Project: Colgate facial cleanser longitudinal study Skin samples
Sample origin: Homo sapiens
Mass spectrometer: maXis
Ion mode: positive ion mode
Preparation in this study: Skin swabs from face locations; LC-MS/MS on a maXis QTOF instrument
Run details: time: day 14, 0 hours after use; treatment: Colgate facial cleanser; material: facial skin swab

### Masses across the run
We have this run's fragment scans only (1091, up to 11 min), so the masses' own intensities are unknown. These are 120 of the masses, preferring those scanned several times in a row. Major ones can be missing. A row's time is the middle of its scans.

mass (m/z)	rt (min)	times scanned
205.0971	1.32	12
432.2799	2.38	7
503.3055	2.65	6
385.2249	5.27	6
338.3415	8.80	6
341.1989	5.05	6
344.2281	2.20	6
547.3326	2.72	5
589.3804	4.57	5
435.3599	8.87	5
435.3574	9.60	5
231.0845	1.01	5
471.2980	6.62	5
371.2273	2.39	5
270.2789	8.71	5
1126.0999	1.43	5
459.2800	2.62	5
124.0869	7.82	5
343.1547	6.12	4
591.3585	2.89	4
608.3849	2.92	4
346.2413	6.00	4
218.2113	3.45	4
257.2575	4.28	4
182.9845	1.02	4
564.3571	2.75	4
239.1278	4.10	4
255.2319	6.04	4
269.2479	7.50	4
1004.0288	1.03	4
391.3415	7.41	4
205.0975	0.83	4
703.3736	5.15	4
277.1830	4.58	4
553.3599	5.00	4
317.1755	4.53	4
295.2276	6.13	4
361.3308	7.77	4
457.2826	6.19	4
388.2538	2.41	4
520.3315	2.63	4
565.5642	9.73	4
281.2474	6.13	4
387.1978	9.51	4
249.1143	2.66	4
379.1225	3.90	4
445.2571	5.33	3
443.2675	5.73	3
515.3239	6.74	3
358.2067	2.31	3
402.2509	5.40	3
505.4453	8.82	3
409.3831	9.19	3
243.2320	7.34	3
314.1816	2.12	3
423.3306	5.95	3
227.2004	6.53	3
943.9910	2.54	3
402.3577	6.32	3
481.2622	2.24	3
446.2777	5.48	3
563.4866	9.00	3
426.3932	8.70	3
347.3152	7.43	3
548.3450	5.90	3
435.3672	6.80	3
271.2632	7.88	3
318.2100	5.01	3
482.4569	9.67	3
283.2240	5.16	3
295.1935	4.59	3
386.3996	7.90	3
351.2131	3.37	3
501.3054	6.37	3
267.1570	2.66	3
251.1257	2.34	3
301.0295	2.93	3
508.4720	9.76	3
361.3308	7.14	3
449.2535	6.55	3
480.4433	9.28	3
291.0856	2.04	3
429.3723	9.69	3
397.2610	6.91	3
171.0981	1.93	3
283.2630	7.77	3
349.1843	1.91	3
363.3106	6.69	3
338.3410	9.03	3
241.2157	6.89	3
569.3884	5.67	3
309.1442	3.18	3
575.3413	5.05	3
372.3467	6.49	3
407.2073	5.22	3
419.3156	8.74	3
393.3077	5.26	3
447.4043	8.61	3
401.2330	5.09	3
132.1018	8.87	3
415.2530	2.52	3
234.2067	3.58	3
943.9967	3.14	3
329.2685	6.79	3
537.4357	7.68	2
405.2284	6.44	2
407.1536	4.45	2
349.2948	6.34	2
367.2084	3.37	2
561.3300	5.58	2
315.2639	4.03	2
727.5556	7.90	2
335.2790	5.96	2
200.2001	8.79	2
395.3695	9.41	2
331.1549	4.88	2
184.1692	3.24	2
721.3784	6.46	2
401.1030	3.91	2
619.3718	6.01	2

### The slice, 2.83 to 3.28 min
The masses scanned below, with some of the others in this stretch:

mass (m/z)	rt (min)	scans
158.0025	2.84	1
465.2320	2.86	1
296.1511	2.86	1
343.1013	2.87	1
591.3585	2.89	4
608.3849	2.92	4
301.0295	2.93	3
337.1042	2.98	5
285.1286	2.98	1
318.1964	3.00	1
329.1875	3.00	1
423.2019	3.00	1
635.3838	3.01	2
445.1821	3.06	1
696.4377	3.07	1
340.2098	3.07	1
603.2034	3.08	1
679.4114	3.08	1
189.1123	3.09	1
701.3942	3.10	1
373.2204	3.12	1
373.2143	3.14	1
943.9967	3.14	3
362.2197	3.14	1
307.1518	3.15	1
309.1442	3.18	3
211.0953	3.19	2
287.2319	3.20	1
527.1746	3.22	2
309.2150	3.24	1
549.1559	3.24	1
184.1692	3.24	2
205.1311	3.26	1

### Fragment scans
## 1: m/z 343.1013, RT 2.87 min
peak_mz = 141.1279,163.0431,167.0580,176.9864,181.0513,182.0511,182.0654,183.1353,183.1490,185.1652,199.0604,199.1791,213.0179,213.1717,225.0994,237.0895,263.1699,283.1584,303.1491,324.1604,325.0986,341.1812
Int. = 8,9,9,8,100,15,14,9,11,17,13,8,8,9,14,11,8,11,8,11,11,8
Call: Tentative composition C15H19O9+. This scan alone may not settle the call.

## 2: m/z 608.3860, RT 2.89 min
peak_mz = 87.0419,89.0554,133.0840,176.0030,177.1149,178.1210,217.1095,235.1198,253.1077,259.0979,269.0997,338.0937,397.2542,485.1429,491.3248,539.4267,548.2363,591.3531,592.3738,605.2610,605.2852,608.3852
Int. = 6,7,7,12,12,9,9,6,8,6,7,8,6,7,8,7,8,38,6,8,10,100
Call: Tentative composition C26H58NO14+. This scan alone may not settle the call.
Annotated peaks:
- 178.1210: C11H16NO+
- 253.1077: C13H17O5+
- 259.0979: C15H15O4+
- 269.0997: C13H17O6+
- 338.0937: C8H20NO13+
- 491.3248: C25H47O9+
- 591.3531: C26H55O14+ loss of NH3
- 608.3852: precursor

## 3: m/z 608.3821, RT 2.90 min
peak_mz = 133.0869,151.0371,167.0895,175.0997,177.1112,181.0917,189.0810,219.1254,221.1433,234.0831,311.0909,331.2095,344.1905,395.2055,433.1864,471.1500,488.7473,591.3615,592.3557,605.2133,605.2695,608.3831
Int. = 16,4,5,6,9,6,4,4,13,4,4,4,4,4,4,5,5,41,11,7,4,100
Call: Tentative composition C26H58NO14+.
Annotated peaks:
- 133.0869: C6H13O3+
- 177.1112: C8H17O4+
- 331.2095: C17H31O6+
- 344.1905: C13H30NO9+
- 591.3615: C26H55O14+ loss of NH3
- 592.3557: C25H54NO14+ loss of CH4
- 608.3831: precursor

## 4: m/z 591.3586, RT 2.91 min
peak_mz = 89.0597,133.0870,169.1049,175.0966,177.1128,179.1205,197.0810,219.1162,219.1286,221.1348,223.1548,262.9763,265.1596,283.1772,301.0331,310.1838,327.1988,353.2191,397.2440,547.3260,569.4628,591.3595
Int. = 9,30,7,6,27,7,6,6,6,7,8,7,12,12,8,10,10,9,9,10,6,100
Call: Likely HO-PEG13-OH, OCCOCCOCCOCCOCCOCCOCCOCCOCCOCCOCCOCCOCCO (C26H54O14, [M+H]+).

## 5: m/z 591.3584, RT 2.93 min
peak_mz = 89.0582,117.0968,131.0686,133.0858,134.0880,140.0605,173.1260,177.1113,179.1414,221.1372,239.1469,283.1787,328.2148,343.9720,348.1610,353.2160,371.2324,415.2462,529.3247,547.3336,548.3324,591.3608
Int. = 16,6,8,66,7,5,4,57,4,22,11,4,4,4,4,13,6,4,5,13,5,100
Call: Likely HO-PEG13-OH, OCCOCCOCCOCCOCCOCCOCCOCCOCCOCCOCCOCCOCCO (C26H54O14, [M+H]+).
Annotated peaks:
- 133.0858: C6H13O3+
- 177.1113: C8H17O4+
- 179.1414: C12H19O+
- 221.1372: C10H21O5+
- 239.1469: C10H23O6+
- 353.2160: C16H33O8+
- 529.3247: C24H49O12+ loss of C2H6O2
- 547.3336: C24H51O13+ loss of C2H4O
- 591.3608: precursor
Possible structures for C26H54O14 [M+H]+ (probability):
- 0.87 HO-PEG13-OH, OCCOCCOCCOCCOCCOCCOCCOCCOCCOCCOCCOCCOCCO
- 0.13 other

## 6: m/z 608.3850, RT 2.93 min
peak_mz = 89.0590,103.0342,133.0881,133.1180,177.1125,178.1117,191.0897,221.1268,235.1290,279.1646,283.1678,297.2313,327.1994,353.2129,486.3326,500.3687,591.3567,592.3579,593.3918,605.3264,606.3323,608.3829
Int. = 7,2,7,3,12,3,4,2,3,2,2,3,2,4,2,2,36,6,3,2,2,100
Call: Comes out with scan 4, and together they fit one molecule, C26H54O14, as [M+H]+ there and [M+NH4]+ here. [M+NH4]+ of C26H54O14: HO-PEG13-OH, OCCOCCOCCOCCOCCOCCOCCOCCOCCOCCOCCOCCOCCO. This scan alone may not settle the call.
Annotated peaks:
- 89.0590: C4H9O2+
- 177.1125: C8H17O4+
- 191.0897: C8H15O5+
- 283.1678: C19H23O2+
- 327.1994: C14H31O8+
- 591.3567: C26H55O14+ loss of NH3
- 608.3829: precursor
Possible structures for C26H54O14 [M+NH4]+ (probability):
- 0.91 HO-PEG13-OH, OCCOCCOCCOCCOCCOCCOCCOCCOCCOCCOCCOCCOCCO
- 0.09 other

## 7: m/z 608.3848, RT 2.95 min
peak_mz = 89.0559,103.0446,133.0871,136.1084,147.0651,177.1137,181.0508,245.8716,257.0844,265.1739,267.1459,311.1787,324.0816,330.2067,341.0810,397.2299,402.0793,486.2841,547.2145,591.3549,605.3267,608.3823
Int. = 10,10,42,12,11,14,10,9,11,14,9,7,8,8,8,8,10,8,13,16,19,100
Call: Comes out with scan 4, and together they fit one molecule, C26H54O14, as [M+H]+ there and [M+NH4]+ here. That would make the ion C26H58NO14+.

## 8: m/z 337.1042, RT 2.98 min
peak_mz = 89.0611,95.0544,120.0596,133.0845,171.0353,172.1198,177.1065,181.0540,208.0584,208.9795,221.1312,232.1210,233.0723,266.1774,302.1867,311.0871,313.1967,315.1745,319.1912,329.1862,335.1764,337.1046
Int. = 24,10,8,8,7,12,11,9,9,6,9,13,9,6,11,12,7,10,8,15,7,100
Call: Tentative composition C20H17O5+. May be an in-source fragment.

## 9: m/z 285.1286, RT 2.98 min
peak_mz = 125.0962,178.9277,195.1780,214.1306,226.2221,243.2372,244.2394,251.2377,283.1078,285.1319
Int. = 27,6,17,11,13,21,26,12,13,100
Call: Tentative composition C12H22NaO6+. This ion alone may not settle the call.

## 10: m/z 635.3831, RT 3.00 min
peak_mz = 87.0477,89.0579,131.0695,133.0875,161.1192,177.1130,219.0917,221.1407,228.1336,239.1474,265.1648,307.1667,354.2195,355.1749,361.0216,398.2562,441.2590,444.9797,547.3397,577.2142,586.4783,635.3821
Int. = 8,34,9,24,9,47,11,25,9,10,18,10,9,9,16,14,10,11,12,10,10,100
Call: Tentative composition C28H59O15+. This scan alone may not settle the call.

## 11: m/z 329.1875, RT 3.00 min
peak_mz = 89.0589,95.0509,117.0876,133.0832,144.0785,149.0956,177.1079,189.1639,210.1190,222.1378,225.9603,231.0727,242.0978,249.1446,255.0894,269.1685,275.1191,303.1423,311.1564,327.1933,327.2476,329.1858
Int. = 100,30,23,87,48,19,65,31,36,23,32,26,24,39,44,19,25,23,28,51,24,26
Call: Tentative composition C19H25N2O3+. This scan alone may not settle the call. Much of the strong signal is not assigned to this ion.

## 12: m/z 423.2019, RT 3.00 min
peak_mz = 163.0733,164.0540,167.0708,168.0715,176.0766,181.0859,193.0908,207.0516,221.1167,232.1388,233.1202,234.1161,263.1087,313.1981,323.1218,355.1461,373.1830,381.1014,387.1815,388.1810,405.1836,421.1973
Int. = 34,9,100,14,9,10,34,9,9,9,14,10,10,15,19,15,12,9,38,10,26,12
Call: Tentative composition C22H31O8+.

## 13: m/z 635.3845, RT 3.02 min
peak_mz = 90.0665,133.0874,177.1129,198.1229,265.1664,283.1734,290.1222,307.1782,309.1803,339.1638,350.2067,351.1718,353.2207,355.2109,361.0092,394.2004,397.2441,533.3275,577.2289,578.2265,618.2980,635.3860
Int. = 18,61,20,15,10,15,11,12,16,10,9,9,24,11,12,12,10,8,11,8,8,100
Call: The ion is C28H59O15+. This scan alone may not settle the call.

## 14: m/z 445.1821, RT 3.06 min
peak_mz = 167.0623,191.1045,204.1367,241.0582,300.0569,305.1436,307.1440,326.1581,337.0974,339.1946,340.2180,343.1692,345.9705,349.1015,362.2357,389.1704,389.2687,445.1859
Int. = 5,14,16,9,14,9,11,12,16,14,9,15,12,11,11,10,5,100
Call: Tentative composition C22H30NaO8+. This scan alone may not settle the call.

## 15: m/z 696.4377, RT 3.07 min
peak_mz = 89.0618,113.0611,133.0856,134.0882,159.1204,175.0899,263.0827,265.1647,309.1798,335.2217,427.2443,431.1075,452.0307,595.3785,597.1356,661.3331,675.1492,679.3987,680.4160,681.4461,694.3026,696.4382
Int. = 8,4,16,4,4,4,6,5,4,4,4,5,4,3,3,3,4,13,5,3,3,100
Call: Tentative composition C30H66NO16+.

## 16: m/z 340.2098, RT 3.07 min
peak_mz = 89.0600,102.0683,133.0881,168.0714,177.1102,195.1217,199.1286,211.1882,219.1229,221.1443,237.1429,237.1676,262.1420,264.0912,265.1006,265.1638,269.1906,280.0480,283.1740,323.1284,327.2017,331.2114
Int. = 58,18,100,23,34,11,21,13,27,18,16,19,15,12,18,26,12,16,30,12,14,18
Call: Tentative composition C18H30NO5+. This scan alone may not settle the call.

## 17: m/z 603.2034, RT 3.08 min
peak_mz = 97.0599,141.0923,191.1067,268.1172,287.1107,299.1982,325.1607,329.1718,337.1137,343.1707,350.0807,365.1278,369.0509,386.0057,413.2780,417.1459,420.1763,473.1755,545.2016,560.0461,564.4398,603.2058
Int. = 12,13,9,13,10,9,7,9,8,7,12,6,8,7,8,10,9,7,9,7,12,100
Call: Tentative composition C28H36NaO13+.
Annotated peaks:
- 191.1067: C12H15O2+
- 337.1137: C13H21O10+
- 343.1707: C15H28NaO7+
- 365.1278: C11H25O13+
- 473.1755: C23H30NaO9+
- 603.2058: precursor

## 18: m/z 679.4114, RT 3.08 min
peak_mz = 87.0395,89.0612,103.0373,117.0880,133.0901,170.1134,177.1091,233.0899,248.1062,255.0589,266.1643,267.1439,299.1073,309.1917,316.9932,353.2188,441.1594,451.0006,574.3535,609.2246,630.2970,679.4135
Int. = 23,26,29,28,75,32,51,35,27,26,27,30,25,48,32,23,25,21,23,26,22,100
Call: Tentative composition C30H63O16+. This scan alone may not settle the call.

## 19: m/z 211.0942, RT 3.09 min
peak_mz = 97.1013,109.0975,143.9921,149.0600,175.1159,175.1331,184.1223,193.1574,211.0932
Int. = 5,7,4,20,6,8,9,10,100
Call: Tentative composition C9H16NaO4+. This scan alone may not settle the call.

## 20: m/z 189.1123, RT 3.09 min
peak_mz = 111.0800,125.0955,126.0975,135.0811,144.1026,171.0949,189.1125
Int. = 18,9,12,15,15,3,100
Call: Likely formula C9H16O4 ([M+H]+, ion C9H17O4+).
Annotated peaks:
- 111.0800: C7H11O+ loss of C2H6O3
- 125.0955: C8H13O+ loss of CH2O2 + H2O
- 135.0811: C9H11O+ loss of 3 H2O
- 189.1125: precursor
Possible structures for C9H16O4 [M+H]+ (probability):
- 0.11 4-hydroxy-6-propan-2-yloxane-2-carboxylic acid, CC(C)C1CC(O)CC(C(=O)O)O1
- 0.04 3-hydroxy-4,4-dimethyl-5-oxoheptanoic acid, CCC(=O)C(C)(C)C(O)CC(=O)O
- 0.85 other

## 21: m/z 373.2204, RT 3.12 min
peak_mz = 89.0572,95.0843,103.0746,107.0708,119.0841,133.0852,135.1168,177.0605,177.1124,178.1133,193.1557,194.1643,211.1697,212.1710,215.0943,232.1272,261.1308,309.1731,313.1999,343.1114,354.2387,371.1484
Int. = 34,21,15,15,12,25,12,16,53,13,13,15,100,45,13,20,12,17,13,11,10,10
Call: Tentative composition C19H33O7+.
Annotated peaks:
- 95.0843: C7H11+
- 103.0746: C5H11O2+
- 107.0708: C4H11O3+
- 119.0841: C9H11+
- 133.0852: C6H13O3+
- 135.1168: C10H15+
- 177.1124: C8H17O4+
- 211.1697: C13H23O2+
- 261.1308: C12H21O6+
- 313.1999: C17H29O5+ loss of C2H4O2
Possible structures for C19H32O7 [M+H]+ (probability):
- 0.13 CC1=CC(=O)CC(C)(C)C1CCC(C)OC1OC(CO)C(O)C(O)C1O
- 0.05 Megastigm-5-en-4-one 9-glucoside, CC1=C(CCC(C)OC2OC(CO)C(O)C(O)C2O)C(C)(C)CCC1=O
- 0.82 other

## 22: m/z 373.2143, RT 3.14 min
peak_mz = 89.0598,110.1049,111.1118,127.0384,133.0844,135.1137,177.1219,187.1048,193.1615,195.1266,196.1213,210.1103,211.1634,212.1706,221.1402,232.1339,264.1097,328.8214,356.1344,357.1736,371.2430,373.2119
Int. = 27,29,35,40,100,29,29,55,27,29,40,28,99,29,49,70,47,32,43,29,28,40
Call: Losses from the precursor: C6H10O5 to 211.1634. Low-mass fragments fit 89.0598 C4H9O2+.

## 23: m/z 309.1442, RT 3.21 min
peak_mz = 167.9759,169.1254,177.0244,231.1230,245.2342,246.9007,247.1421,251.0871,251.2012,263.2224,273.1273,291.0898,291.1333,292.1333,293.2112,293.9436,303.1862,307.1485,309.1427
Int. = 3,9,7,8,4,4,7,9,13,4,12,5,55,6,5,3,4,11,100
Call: Likely formula C15H20N2O5 ([M+H]+, ion C15H21N2O5+). This scan alone may not settle the call.
Annotated peaks:
- 231.1230: C11H19O5+ loss of C4H2N2
- 247.1421: C14H19N2O2+ loss of CH2O3
- 291.1333: C15H19N2O4+ loss of H2O
- 309.1427: precursor

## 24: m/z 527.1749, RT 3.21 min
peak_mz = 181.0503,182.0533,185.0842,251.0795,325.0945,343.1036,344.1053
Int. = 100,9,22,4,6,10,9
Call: Likely formula C24H30O13 ([M+H]+, ion C24H31O13+). This scan alone may not settle the call.
Annotated peaks:
- 181.0503: C9H9O4+
- 343.1036: C15H19O9+
Possible structures for C24H30O13 [M+H]+ (probability):
- 0.16 COc1cc(C(=O)OCC2OC(Oc3cc(OC)c(OC)c(OC)c3)C(O)C(O)C2O)cc(OC)c1O
- 0.84 other

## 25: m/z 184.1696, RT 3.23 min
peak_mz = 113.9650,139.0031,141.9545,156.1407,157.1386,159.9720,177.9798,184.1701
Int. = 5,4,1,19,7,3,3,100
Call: Tentative composition C11H22NO+.

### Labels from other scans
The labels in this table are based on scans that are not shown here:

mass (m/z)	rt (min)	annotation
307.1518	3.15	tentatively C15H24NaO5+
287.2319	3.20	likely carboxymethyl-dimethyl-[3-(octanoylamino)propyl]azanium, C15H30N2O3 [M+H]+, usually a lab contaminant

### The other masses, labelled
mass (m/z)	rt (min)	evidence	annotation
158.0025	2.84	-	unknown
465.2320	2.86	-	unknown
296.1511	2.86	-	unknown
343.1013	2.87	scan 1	tentatively C15H19O9+
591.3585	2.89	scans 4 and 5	likely HO-PEG13-OH, C26H54O14 [M+H]+, usually a lab contaminant
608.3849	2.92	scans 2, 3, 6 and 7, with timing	probably [M+NH4]+ of the molecule that gives 591.3585 (likely HO-PEG13-OH), usually a lab contaminant
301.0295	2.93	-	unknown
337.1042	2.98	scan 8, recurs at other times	tentatively C20H17O5+ (perhaps background, or a peak's tail)
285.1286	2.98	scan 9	tentatively C12H22NaO6+
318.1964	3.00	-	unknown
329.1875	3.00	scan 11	tentatively C19H25N2O3+ (the spectrum may be mixed)
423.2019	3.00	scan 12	tentatively C22H31O8+
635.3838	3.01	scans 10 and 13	tentatively C28H59O15+, in a PEG-type series, so probably a contaminant
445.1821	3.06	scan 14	tentatively C22H30NaO8+
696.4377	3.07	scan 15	tentatively C30H66NO16+
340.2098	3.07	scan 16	tentatively C18H30NO5+
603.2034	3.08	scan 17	tentatively C28H36NaO13+
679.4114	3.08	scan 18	tentatively C30H63O16+, in a PEG-type series, so probably a contaminant
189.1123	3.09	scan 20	probably C9H16O4 [M+H]+
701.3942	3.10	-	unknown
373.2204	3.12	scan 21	tentatively C19H33O7+
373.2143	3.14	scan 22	unknown
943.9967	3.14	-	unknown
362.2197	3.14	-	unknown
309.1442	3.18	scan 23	probably C15H20N2O5 [M+H]+
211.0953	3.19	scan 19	tentatively C9H16NaO4+
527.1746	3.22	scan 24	probably C24H30O13 [M+H]+
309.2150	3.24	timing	probably [M+Na]+ of the molecule that gives 287.2319 (C15H30N2O3), usually a lab contaminant
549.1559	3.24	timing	probably [M+Na]+ of the molecule that gives 527.1746 (C24H30O13)
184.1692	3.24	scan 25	tentatively C11H22NO+
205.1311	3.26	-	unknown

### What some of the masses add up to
- At 2.89 min, 2 masses probably come from one molecule, likely HO-PEG13-OH (C26H54O14), usually a lab contaminant: 591.3585 [M+H]+ and 608.3849 [M+NH4]+.
- At 3.20 min, 2 masses probably come from one molecule, likely carboxymethyl-dimethyl-[3-(octanoylamino)propyl]azanium (C15H30N2O3), usually a lab contaminant: 287.2319 [M+H]+ and 309.2150 [M+Na]+.
- At 3.22 min, 2 masses probably come from one molecule, C24H30O13: 527.1746 [M+H]+ and 549.1559 [M+Na]+.